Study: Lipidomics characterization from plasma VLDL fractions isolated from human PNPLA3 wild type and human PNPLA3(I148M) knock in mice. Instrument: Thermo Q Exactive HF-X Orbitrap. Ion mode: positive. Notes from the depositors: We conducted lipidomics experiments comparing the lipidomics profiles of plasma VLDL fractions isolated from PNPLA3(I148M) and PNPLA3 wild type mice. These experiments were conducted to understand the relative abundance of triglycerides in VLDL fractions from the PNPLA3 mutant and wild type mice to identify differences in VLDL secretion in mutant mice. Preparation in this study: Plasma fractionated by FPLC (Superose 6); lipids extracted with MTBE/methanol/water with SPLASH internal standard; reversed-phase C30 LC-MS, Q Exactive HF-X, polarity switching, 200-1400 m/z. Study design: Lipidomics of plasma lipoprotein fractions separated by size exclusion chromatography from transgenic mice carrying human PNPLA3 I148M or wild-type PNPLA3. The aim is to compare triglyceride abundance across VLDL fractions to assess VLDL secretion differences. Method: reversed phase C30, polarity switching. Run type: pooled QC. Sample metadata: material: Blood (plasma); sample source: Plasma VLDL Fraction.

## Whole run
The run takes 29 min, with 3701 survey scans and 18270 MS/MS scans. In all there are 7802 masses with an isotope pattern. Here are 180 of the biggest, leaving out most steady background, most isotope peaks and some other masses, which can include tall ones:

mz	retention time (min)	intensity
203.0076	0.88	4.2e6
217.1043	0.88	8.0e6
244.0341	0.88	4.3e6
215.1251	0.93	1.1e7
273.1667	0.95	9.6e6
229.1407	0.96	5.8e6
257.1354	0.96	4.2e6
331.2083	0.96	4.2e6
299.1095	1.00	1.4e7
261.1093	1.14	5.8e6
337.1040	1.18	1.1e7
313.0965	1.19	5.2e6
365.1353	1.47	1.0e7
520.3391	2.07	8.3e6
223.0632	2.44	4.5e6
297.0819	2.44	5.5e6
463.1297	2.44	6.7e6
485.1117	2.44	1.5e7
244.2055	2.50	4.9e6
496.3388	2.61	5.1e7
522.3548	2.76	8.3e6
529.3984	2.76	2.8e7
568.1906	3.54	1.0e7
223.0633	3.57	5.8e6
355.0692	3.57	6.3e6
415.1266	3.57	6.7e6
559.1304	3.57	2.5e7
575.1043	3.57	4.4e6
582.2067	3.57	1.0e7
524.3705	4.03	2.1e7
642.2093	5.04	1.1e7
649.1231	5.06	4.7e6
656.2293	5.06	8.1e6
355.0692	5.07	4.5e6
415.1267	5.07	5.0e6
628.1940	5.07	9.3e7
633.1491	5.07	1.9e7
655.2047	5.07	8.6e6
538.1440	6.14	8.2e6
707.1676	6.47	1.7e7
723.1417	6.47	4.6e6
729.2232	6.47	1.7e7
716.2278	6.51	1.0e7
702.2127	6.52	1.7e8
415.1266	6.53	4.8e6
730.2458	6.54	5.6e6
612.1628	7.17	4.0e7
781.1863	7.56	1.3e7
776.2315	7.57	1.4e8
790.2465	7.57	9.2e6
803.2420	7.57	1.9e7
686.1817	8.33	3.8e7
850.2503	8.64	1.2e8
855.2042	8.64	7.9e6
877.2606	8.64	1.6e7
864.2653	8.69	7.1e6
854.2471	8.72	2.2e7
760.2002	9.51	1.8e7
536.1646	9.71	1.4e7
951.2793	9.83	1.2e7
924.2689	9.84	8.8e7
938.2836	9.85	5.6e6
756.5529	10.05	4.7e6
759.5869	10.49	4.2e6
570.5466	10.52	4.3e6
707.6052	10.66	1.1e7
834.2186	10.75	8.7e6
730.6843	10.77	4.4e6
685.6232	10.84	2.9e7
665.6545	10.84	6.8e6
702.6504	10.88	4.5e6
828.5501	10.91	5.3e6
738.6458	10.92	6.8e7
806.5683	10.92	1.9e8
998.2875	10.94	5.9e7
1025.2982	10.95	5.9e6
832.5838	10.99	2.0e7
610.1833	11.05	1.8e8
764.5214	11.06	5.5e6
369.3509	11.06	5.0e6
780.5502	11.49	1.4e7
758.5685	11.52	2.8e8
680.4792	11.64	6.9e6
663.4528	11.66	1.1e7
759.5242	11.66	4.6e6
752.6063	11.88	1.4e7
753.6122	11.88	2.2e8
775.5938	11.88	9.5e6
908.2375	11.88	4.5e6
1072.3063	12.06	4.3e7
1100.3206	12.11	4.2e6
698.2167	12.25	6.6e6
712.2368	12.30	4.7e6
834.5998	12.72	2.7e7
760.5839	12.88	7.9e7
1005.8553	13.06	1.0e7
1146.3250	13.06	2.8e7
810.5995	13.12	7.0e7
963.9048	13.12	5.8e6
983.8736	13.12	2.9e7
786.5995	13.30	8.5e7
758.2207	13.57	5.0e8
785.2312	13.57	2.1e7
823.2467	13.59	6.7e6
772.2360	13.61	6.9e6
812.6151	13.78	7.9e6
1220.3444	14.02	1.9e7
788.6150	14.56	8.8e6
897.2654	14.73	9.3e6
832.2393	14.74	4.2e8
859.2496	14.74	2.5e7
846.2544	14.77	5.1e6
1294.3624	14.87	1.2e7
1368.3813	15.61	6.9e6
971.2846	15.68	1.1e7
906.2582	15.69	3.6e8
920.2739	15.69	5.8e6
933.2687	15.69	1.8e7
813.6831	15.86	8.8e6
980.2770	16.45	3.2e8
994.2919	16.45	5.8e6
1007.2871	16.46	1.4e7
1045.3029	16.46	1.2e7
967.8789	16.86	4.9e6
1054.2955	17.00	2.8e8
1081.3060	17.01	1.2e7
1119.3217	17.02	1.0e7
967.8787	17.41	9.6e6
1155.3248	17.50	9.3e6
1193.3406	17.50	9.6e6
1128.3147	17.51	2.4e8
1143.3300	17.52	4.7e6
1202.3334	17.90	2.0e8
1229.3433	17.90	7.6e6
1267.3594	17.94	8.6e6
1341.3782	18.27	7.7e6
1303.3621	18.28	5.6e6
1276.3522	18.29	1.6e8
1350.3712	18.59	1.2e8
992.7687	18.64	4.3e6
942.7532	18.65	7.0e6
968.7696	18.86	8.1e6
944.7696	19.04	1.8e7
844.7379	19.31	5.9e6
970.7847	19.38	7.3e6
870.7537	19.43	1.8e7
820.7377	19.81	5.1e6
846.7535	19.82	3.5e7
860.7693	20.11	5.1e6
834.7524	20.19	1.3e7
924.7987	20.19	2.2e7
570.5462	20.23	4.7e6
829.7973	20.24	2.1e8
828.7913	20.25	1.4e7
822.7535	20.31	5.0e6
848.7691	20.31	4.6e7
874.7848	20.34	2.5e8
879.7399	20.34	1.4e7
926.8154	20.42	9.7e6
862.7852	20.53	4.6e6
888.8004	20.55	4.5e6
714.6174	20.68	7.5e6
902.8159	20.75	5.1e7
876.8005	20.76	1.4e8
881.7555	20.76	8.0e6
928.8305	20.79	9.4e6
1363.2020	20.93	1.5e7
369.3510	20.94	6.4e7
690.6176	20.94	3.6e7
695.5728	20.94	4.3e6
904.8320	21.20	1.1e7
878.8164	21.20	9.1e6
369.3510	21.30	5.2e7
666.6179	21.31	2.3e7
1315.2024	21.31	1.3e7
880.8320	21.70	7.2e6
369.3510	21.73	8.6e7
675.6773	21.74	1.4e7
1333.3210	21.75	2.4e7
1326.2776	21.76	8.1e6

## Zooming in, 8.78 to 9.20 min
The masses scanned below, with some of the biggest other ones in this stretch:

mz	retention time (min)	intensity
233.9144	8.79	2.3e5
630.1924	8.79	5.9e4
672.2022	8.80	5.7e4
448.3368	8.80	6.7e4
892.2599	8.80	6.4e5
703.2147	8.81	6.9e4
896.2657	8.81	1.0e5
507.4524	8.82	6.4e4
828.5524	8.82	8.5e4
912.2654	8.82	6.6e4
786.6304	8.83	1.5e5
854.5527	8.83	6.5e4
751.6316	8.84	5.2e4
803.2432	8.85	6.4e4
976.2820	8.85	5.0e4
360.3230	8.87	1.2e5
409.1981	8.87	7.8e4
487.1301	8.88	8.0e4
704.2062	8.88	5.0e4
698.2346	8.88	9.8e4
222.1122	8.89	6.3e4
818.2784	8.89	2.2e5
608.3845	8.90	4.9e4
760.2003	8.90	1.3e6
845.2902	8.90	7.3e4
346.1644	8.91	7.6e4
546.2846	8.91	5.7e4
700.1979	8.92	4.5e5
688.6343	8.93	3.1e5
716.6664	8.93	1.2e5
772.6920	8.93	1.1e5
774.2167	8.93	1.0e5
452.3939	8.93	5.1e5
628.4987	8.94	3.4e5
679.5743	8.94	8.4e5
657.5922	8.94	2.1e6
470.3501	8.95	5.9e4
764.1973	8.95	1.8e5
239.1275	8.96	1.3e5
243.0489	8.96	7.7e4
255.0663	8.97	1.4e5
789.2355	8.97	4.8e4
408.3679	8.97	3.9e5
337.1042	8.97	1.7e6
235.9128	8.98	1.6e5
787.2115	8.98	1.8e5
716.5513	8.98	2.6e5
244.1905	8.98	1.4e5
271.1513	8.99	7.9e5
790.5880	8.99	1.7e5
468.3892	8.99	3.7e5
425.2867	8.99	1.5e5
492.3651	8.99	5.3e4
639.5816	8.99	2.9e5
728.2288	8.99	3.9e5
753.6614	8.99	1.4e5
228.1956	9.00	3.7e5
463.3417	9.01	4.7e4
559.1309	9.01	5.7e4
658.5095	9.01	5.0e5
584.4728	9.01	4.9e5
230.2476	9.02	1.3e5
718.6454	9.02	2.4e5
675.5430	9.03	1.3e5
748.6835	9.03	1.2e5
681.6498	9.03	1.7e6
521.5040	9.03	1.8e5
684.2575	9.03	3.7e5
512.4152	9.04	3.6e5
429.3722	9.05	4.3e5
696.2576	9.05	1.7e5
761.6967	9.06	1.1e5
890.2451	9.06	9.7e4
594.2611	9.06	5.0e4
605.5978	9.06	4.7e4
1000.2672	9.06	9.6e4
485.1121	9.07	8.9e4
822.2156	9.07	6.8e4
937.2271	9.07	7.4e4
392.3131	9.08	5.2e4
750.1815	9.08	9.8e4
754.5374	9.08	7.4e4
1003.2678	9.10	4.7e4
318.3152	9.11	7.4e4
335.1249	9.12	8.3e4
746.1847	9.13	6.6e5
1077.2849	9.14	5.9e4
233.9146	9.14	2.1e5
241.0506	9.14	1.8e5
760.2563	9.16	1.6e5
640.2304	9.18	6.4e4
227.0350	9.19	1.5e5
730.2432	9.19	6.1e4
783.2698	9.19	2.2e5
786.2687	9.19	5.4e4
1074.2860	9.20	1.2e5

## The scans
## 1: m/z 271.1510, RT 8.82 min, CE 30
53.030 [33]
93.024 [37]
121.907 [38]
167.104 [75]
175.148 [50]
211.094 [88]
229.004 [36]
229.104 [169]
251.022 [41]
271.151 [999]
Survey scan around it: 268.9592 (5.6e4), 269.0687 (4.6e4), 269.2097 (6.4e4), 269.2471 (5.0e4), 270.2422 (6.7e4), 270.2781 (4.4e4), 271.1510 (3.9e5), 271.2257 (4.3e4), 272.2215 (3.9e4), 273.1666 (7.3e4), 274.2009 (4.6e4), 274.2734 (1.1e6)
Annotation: Losses from the precursor: C3H6 to 229.104.

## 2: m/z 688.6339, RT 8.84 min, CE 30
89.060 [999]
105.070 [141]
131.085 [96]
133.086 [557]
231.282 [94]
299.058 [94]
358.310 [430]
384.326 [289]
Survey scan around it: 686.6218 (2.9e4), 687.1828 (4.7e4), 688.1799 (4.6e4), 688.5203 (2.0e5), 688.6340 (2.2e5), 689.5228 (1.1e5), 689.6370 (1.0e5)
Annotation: Low-mass fragments fit 133.086 C6H13O3+, 131.085 C10H11+, 105.070 C8H9+, 89.060 C4H9O2+. Commonly read as 133.086 (polyethylene glycol unit), 89.060 (polyethylene glycol unit), though other structures fit. The spectrum may be mixed.

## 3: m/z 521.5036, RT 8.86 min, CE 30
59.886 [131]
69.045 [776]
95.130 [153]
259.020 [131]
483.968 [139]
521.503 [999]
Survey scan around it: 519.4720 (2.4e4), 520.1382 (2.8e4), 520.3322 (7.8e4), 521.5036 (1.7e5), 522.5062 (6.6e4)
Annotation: Low-mass fragments fit 69.045 C3H5N2+. Ranked ion formulas (unconfirmed): C33H65N2O2+, score 0.53.

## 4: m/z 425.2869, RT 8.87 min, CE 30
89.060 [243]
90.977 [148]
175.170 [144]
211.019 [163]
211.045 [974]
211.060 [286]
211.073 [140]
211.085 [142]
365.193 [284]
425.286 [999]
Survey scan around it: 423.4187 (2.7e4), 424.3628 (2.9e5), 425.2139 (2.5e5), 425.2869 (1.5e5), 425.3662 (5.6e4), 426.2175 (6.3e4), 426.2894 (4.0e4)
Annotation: Ion formula probably C22H42NaO6+. Another ion of the same compound would help confirm this. The spectrum may be mixed.

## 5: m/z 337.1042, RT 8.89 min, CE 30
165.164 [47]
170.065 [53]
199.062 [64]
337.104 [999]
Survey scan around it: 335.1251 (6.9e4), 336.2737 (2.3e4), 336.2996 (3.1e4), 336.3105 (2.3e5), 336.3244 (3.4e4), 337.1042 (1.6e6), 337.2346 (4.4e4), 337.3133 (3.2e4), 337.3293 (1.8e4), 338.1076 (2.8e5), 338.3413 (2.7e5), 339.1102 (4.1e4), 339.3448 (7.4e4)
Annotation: Composition C18H18NaO5+; not identified further. Another ion of the same compound would help confirm this.

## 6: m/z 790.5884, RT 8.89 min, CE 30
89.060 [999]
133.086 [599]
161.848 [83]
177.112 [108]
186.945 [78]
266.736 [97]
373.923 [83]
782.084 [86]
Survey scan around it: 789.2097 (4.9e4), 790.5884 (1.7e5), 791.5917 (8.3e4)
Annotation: Ion formula probably C39H84NO14+.
Chance of each structure for C39H80O14 [M+NH4]+: CCCCCCCCCCCCCOCCOCCOCCOCCOCCOCCOCCOCCOCCOCCOCCOCCOCCO: 0.28; not listed: 0.72
Assigned peaks: 89.060 = C4H9O2+; 133.086 = C6H13O3+; 177.112 = C8H17O4+

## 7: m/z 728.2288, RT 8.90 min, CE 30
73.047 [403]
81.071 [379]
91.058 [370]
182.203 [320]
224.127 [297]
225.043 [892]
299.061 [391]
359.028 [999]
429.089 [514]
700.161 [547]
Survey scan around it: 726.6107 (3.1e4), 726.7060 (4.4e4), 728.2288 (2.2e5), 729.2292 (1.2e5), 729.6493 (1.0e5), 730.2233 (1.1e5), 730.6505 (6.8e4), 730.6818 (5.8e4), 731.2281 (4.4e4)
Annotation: Likely siloxane background ion. This scan alone may not settle the call.

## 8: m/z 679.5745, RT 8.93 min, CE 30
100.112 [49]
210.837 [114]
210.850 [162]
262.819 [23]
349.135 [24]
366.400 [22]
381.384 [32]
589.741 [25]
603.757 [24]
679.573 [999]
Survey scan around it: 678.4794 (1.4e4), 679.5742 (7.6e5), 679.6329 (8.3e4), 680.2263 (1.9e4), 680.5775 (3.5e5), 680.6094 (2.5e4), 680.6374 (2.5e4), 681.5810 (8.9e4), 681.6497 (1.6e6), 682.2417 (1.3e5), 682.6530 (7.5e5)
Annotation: Likely inorganic or metal-containing ion.

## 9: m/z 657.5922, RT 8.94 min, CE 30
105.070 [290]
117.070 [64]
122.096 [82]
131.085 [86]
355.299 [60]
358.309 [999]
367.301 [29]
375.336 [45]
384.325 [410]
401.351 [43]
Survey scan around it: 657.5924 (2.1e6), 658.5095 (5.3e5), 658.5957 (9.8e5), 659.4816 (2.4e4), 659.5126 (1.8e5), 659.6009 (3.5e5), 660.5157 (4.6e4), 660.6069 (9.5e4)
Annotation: Ion formula probably C42H77N2O3+.

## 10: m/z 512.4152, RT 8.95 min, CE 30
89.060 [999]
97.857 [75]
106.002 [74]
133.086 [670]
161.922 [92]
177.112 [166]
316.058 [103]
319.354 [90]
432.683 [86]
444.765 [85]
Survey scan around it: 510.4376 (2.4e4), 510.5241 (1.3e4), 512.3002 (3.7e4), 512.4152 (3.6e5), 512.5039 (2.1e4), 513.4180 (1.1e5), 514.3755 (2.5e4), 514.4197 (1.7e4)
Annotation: Ion formula probably C26H58NO8+. This scan alone may not settle the call.
Chance of each structure for C26H54O8 [M+NH4]+: Dodecylheptaglycol, CCCCCCCCCCCCOCCOCCOCCOCCOCCOCCOCCO: 0.24; CCCCCCOCCOCCOCCOCCOCCOCCOCCOCCCCCC: 0.06; CCCCCCCOCCOCCOCCOCCOCCOCCOCCOCCCCC: 0.04; not listed: 0.66
Assigned peaks: 89.060 = C4H9O2+; 133.086 = C6H13O3+; 177.112 = C8H17O4+

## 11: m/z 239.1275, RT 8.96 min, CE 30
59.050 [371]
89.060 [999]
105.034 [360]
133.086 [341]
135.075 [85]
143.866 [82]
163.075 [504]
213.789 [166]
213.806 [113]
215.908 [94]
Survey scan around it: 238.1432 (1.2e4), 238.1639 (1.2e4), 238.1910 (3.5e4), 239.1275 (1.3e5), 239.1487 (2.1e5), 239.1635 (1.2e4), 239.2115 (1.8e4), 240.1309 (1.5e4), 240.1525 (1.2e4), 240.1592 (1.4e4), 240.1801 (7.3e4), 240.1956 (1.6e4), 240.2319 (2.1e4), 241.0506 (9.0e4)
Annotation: Ion formula probably C13H19O4+. The call may need more than this one scan. The spectrum may be mixed.
Assigned peaks: 59.050 = C3H7O+; 89.060 = C4H9O2+; 105.034 = C7H5O+; 133.086 = C6H13O3+; 163.075 = C10H11O2+

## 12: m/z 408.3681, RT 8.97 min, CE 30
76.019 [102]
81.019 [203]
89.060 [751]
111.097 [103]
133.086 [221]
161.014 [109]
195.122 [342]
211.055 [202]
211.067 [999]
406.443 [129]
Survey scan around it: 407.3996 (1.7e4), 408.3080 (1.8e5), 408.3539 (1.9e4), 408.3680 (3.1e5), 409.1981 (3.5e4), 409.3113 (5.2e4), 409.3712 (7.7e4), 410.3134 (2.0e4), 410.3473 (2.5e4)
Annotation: Composition C22H50NO5+; not identified further. This scan alone may not settle the call.

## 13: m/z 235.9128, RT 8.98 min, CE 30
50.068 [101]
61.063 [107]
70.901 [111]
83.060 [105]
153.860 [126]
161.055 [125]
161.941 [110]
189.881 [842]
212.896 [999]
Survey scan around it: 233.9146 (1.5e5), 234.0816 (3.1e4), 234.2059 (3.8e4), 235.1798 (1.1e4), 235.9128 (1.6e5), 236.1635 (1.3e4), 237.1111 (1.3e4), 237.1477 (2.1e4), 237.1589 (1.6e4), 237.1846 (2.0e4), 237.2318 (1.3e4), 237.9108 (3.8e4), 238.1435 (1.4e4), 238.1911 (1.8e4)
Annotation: Likely inorganic or metal-containing ion.

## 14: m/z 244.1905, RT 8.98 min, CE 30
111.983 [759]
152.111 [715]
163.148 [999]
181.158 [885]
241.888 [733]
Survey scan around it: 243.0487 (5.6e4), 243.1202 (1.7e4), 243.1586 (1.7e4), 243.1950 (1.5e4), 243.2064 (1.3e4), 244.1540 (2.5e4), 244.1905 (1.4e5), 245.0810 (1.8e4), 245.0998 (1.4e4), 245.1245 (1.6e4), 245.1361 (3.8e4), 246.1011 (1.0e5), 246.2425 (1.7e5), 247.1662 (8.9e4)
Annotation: Ion formula probably C13H26NO3+.

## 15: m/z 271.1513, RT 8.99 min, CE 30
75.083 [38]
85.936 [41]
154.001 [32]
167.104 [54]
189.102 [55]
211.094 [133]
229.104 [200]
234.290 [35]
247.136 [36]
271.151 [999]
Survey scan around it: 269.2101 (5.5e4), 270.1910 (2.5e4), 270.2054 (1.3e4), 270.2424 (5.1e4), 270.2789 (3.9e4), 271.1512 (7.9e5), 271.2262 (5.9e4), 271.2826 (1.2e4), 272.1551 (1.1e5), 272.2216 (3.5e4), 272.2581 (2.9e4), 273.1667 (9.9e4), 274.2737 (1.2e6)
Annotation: Losses from the precursor: C3H6 to 229.104. Ranked ion formulas (unconfirmed): C12H24NaO5+, score 0.11.

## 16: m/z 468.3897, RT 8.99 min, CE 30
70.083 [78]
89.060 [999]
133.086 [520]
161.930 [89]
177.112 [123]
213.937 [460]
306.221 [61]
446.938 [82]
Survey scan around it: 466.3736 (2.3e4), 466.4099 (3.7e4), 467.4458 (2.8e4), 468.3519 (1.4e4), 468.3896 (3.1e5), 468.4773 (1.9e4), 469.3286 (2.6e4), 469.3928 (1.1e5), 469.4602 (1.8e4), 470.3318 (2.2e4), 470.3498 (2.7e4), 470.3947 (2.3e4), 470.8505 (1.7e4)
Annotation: Tentatively Hexaethylene glycol monododecyl ether, CCCCCCCCCCCCOCCOCCOCCOCCOCCOCCO or a related isomer (C24H50O7, [M+NH4]+). Class: Organooxygen compounds.
Chance of each structure for C24H50O7 [M+NH4]+: Hexaethylene glycol monododecyl ether, CCCCCCCCCCCCOCCOCCOCCOCCOCCOCCO: 0.27; not listed: 0.73

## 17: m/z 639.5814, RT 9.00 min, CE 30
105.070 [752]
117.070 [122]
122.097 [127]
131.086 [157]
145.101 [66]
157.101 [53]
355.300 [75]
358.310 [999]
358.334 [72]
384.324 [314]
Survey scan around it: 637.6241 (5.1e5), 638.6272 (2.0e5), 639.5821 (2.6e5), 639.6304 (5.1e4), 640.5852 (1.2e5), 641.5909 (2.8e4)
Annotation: Low-mass fragments fit 157.101 C12H13+, 145.101 C11H13+, 131.086 C10H11+, 122.097 C8H12N+, 117.070 C9H9+, 105.070 C8H9+.

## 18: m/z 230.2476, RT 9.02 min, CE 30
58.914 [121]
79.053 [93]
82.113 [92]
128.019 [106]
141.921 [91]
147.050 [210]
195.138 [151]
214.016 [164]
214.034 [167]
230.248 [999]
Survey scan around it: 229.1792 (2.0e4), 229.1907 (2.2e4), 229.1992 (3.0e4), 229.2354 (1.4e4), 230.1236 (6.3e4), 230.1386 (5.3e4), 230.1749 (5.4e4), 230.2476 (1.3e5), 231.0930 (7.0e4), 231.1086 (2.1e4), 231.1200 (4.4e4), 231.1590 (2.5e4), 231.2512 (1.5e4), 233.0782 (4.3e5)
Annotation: Ion formula probably C14H32NO+. The spectrum may be mixed.

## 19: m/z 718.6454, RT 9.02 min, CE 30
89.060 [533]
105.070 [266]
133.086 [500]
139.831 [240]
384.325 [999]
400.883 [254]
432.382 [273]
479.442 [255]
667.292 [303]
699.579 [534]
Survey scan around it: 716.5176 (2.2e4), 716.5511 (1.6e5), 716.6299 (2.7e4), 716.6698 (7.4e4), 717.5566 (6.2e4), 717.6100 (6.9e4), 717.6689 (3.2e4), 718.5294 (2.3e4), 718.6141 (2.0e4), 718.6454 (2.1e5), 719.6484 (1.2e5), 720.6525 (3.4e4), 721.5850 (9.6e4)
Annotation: Low-mass fragments fit 133.086 C6H13O3+, 105.070 C8H9+, 89.060 C4H9O2+. Commonly read as 133.086 (polyethylene glycol unit), 89.060 (polyethylene glycol unit), though other structures fit.

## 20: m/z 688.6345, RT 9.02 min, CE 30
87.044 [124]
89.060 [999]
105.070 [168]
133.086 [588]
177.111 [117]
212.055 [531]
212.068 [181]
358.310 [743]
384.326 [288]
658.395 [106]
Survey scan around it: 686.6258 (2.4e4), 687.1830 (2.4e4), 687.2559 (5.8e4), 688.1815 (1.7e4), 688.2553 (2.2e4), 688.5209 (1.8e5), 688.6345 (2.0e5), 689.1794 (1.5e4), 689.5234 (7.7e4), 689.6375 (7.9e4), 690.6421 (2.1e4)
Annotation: Low-mass fragments fit 133.086 C6H13O3+, 105.070 C8H9+, 89.060 C4H9O2+, 87.044 C4H7O2+. Commonly read as 133.086 (polyethylene glycol unit), 89.060 (polyethylene glycol unit), though other structures fit. The spectrum may be mixed.

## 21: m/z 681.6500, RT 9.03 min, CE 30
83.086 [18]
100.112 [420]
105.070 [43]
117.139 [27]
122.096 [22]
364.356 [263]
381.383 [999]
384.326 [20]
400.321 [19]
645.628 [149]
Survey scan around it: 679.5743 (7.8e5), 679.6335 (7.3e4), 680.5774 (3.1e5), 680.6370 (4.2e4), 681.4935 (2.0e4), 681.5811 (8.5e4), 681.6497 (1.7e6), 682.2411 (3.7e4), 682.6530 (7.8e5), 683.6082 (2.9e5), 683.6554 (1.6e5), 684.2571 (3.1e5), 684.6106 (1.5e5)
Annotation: Composition C42H85N2O4+; not identified further.

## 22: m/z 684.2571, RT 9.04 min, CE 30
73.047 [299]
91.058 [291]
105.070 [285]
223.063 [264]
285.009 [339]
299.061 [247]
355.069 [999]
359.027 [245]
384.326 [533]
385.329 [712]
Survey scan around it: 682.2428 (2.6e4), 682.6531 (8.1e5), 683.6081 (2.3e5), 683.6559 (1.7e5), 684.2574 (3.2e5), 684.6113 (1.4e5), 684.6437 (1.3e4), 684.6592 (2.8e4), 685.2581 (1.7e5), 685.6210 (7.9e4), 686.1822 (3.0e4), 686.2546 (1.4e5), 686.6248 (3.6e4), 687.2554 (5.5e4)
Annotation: Low-mass fragments fit 105.070 C8H9+.

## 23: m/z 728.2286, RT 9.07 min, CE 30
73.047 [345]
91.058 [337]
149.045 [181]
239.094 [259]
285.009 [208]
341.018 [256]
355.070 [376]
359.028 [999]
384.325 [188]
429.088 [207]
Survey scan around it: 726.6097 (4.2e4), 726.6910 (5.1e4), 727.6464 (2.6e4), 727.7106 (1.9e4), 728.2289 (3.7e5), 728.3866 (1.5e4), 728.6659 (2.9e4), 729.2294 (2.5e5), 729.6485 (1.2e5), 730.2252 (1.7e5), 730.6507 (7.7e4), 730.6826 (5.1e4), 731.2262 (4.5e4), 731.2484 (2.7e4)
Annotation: Likely siloxane background ion.

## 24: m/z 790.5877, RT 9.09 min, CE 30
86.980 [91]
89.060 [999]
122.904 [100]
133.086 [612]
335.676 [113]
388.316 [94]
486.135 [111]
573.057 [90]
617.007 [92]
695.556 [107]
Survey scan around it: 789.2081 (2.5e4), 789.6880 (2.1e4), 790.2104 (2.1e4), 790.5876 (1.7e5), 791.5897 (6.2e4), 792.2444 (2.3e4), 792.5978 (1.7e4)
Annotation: Low-mass fragments fit 133.086 C6H13O3+, 89.060 C4H9O2+. Commonly read as 133.086 (polyethylene glycol unit), 89.060 (polyethylene glycol unit), though other structures fit.

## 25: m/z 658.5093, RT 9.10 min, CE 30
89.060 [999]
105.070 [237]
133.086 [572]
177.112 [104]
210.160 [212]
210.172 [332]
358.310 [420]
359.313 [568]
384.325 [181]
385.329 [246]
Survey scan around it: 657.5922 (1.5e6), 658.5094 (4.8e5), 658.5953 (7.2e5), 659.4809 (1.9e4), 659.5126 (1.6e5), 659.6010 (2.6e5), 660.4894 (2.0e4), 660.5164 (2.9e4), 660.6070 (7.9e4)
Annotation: Likely formula C33H68O11 ([M+NH4]+, ion C33H72NO11+). The spectrum may be mixed.

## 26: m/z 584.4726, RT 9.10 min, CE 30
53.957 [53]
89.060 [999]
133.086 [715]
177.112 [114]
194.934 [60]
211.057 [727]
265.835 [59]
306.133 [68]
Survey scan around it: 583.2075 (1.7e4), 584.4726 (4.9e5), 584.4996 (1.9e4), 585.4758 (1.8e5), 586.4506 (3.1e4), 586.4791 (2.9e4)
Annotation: Tentatively CCCCCCCCCCCCCCOCCOCCOCCOCCOCCOCCOCCOCCO or a related isomer (C30H62O9, [M+NH4]+). Class: Organooxygen compounds.
Chance of each structure for C30H62O9 [M+NH4]+: CCCCCCCCCCCCCCOCCOCCOCCOCCOCCOCCOCCOCCO: 0.44; not listed: 0.56
Assigned peaks: 89.060 = C4H9O2+; 133.086 = C6H13O3+; 177.112 = C8H17O4+

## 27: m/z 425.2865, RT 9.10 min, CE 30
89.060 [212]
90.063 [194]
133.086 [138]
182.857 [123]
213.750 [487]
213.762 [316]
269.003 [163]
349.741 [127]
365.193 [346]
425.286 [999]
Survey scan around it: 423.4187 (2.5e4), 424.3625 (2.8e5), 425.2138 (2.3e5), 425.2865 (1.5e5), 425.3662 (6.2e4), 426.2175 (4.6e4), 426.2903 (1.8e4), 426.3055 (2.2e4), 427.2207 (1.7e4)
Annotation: Ion formula probably C22H42NaO6+. Some main peaks are unassigned, so the spectrum may be mixed. The spectrum may be mixed.

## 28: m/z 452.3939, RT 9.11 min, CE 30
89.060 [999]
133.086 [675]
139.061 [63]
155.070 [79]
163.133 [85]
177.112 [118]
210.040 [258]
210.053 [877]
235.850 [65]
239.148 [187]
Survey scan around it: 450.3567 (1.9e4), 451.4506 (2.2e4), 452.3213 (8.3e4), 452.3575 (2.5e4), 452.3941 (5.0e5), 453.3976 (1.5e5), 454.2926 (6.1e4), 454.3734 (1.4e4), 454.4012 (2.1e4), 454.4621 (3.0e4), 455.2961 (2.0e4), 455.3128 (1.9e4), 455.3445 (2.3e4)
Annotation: Likely formula C24H50O6 ([M+NH4]+, ion C24H54NO6+). This scan alone may not settle the call.
Chance of each structure for C24H50O6 [M+NH4]+: CCCCCCCCCCCCCCOCCOCCOCCOCCOCCO: 0.28; CCCCCCCCCCCCC(C)OCCOCCOCCOCCOCCO (in silico): 0.06; not listed: 0.66
Assigned peaks: 139.061 = C4H11O5+; 155.070 = C8H11O3+; 163.133 = C8H19O3+; 239.148 = C10H23O6+

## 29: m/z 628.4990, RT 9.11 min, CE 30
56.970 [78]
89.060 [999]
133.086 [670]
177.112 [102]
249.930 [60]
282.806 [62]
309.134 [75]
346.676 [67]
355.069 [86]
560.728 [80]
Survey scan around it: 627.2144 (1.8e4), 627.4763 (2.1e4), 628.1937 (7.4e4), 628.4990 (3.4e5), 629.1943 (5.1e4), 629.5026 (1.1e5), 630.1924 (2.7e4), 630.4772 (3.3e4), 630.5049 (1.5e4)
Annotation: Tentatively CCCCCCCCCCCCCCOCCOCCOCCOCCOCCOCCOCCOCCOCCO or a related isomer (C32H66O10, [M+NH4]+). Class: Organooxygen compounds.
Chance of each structure for C32H66O10 [M+NH4]+: CCCCCCCCCCCCCCOCCOCCOCCOCCOCCOCCOCCOCCOCCO: 0.37; not listed: 0.63
Assigned peaks: 89.060 = C4H9O2+; 133.086 = C6H13O3+; 177.112 = C8H17O4+

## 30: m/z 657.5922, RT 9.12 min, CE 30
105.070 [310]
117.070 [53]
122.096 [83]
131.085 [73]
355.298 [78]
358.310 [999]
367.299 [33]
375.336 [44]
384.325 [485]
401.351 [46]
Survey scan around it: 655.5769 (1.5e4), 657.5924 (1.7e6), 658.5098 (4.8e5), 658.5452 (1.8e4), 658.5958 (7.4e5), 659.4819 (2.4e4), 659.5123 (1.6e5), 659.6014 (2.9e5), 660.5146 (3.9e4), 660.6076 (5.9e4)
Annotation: Ion formula probably C42H77N2O3+.

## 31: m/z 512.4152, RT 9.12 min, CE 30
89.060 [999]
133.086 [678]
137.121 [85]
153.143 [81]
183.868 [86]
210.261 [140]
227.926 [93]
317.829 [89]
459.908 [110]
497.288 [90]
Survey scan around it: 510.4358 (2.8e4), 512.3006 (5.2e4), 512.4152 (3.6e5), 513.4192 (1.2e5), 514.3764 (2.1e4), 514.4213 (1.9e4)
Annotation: Likely formula C26H54O8 ([M+NH4]+, ion C26H58NO8+).
Chance of each structure for C26H54O8 [M+NH4]+: Dodecylheptaglycol, CCCCCCCCCCCCOCCOCCOCCOCCOCCOCCOCCO: 0.38; CCCCCCOCCOCCOCCOCCOCCOCCOCCOCCCCCC: 0.09; CCCCCCCOCCOCCOCCOCCOCCOCCOCCOCCCCC: 0.06; not listed: 0.47
Assigned peaks: 89.060 = C4H9O2+; 133.086 = C6H13O3+

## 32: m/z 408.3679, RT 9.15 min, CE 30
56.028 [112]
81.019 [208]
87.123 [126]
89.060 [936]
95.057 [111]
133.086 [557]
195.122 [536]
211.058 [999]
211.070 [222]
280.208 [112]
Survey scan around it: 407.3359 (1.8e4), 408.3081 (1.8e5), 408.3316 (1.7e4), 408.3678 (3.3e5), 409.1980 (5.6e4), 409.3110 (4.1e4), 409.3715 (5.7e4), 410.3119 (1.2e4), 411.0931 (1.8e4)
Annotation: Ion formula probably C22H50NO5+. The call may need more than this one scan.
Chance of each structure for C22H46O5 [M+NH4]+: 2-[2-[2-(2-tetradecoxyethoxy)ethoxy]ethoxy]ethanol, CCCCCCCCCCCCCCOCCOCCOCCOCCO: 0.19; not listed: 0.81
Assigned peaks: 195.122 = C8H19O5+

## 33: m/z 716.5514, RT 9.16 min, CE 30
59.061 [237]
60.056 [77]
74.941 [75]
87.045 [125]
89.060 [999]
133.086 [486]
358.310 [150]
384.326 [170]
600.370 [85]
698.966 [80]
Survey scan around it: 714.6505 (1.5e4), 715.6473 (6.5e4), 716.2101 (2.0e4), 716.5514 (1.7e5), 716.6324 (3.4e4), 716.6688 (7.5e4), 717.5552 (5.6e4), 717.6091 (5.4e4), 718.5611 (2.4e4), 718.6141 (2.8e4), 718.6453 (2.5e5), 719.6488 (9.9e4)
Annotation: Likely formula C36H74O12 ([M+NH4]+, ion C36H78NO12+).
Assigned peaks: 87.045 = C4H7O2+; 89.060 = C4H9O2+; 133.086 = C6H13O3+; 358.310 = C24H40NO+; 384.326 = C26H42NO+

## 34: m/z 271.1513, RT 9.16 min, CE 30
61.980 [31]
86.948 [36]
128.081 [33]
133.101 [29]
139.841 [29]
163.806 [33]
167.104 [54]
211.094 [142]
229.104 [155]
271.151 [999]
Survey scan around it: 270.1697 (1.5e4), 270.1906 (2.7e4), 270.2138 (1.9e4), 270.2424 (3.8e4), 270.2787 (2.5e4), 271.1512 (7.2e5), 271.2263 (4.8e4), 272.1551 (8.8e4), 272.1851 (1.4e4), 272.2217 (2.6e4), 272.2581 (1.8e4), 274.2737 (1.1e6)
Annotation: Losses from the precursor: C3H6 to 229.104. Low-mass fragments fit 133.101 C10H13+.

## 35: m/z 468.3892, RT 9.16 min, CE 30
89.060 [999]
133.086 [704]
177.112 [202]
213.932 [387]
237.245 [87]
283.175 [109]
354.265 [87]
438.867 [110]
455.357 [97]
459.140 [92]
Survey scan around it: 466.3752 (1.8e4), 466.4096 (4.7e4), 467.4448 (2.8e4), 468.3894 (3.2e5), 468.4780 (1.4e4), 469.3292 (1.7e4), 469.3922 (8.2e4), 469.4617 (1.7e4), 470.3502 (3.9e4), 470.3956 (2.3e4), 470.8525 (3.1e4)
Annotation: Tentatively Hexaethylene glycol monododecyl ether, CCCCCCCCCCCCOCCOCCOCCOCCOCCOCCO or a related isomer (C24H50O7, [M+NH4]+).
Chance of each structure for C24H50O7 [M+NH4]+: Hexaethylene glycol monododecyl ether, CCCCCCCCCCCCOCCOCCOCCOCCOCCOCCO: 0.27; not listed: 0.73
Assigned peaks: 283.175 = C12H27O7+

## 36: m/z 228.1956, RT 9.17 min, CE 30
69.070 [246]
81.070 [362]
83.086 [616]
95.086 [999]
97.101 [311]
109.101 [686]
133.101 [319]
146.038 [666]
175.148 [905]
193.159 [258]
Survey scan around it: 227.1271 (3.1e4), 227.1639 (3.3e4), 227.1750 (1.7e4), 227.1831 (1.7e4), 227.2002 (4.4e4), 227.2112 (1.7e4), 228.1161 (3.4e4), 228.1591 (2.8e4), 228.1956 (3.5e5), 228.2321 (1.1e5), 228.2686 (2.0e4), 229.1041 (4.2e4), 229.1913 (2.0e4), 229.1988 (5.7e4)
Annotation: Composition C13H26NO2+; not identified further.
Assigned peaks: 69.070 = C5H9+; 81.070 = C6H9+; 83.086 = C6H11+; 95.086 = C7H11+; 97.101 = C7H13+; 109.101 = C8H13+; 133.101 = C10H13+; 175.148 = C13H19+; 193.159 = C13H21O+

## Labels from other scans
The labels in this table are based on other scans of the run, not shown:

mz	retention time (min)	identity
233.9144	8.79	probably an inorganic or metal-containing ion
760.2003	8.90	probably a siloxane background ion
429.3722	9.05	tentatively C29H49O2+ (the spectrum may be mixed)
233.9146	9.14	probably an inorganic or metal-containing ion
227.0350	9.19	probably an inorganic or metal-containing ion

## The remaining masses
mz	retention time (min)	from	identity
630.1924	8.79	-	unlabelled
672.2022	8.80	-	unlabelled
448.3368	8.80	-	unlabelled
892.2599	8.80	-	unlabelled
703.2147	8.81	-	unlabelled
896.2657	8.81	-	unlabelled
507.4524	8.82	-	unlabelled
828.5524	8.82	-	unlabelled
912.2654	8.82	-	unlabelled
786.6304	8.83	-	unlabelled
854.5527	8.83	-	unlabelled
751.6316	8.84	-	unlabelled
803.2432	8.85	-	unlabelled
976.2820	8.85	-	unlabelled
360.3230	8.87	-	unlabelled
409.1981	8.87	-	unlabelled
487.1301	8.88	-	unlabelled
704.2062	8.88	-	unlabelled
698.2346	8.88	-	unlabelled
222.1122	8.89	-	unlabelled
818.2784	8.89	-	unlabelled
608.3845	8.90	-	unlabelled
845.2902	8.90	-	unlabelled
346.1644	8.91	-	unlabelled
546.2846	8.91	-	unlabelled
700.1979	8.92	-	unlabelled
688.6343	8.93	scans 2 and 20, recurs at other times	unlabelled (perhaps background, or a peak's tail)
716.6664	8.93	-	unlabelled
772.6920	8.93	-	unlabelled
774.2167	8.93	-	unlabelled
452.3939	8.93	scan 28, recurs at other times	probably C24H50O6 [M+NH4]+ (perhaps background, or a peak's tail)
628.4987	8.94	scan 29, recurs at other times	tentatively CCCCCCCCCCCCCCOCCOCCOCCOCCOCCOCCOCCOCCOCCO or an isomer, C32H66O10 [M+NH4]+, usually a lab contaminant (perhaps background, or a peak's tail)
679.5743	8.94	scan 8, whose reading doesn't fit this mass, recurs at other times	unlabelled (perhaps background, or a peak's tail)
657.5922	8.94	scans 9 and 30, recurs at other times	tentatively C42H77N2O3+ (perhaps background, or a peak's tail)
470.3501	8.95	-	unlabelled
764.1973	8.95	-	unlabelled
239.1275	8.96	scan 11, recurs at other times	tentatively C13H19O4+ (the spectrum may be mixed) (perhaps background, or a peak's tail)
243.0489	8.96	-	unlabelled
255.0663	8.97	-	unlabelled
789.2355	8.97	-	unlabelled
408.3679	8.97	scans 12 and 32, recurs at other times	probably C22H50NO5+ (perhaps background, or a peak's tail)
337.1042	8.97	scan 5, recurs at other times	probably C18H18NaO5+ (perhaps background, or a peak's tail)
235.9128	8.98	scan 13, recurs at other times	probably an inorganic or metal-containing ion (perhaps background, or a peak's tail)
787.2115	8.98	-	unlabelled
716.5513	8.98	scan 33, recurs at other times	probably C36H74O12 [M+NH4]+ (perhaps background, or a peak's tail)
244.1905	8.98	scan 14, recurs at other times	tentatively C13H26NO3+ (perhaps background, or a peak's tail)
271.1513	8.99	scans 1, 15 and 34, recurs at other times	unlabelled (perhaps background, or a peak's tail)
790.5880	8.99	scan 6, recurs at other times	tentatively C39H84NO14+ (perhaps background, or a peak's tail)
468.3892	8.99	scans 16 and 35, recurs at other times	tentatively Hexaethylene glycol monododecyl ether or an isomer, C24H50O7 [M+NH4]+, usually a lab contaminant (perhaps background, or a peak's tail)
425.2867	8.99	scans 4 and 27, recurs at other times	tentatively C22H42NaO6+ (the spectrum may be mixed) (perhaps background, or a peak's tail)
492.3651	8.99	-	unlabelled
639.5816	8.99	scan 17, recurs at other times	unlabelled (perhaps background, or a peak's tail)
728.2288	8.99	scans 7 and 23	probably a siloxane background ion
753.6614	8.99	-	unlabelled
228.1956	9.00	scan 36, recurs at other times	C13H26NO2+ (perhaps background, or a peak's tail)
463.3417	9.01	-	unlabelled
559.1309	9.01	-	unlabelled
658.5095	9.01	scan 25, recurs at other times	probably C33H68O11 [M+NH4]+ (the spectrum may be mixed) (perhaps background, or a peak's tail)
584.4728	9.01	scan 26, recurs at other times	tentatively CCCCCCCCCCCCCCOCCOCCOCCOCCOCCOCCOCCOCCO or an isomer, C30H62O9 [M+NH4]+, usually a lab contaminant (perhaps background, or a peak's tail)
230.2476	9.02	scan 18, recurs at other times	tentatively C14H32NO+ (the spectrum may be mixed) (perhaps background, or a peak's tail)
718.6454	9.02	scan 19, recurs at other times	unlabelled (perhaps background, or a peak's tail)
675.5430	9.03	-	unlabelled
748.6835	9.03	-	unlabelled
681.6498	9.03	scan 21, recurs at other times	probably C42H85N2O4+ (perhaps background, or a peak's tail)
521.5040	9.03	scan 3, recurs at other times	unlabelled (perhaps background, or a peak's tail)
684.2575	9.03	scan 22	unlabelled
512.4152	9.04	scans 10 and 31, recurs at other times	probably C26H54O8 [M+NH4]+ (perhaps background, or a peak's tail)
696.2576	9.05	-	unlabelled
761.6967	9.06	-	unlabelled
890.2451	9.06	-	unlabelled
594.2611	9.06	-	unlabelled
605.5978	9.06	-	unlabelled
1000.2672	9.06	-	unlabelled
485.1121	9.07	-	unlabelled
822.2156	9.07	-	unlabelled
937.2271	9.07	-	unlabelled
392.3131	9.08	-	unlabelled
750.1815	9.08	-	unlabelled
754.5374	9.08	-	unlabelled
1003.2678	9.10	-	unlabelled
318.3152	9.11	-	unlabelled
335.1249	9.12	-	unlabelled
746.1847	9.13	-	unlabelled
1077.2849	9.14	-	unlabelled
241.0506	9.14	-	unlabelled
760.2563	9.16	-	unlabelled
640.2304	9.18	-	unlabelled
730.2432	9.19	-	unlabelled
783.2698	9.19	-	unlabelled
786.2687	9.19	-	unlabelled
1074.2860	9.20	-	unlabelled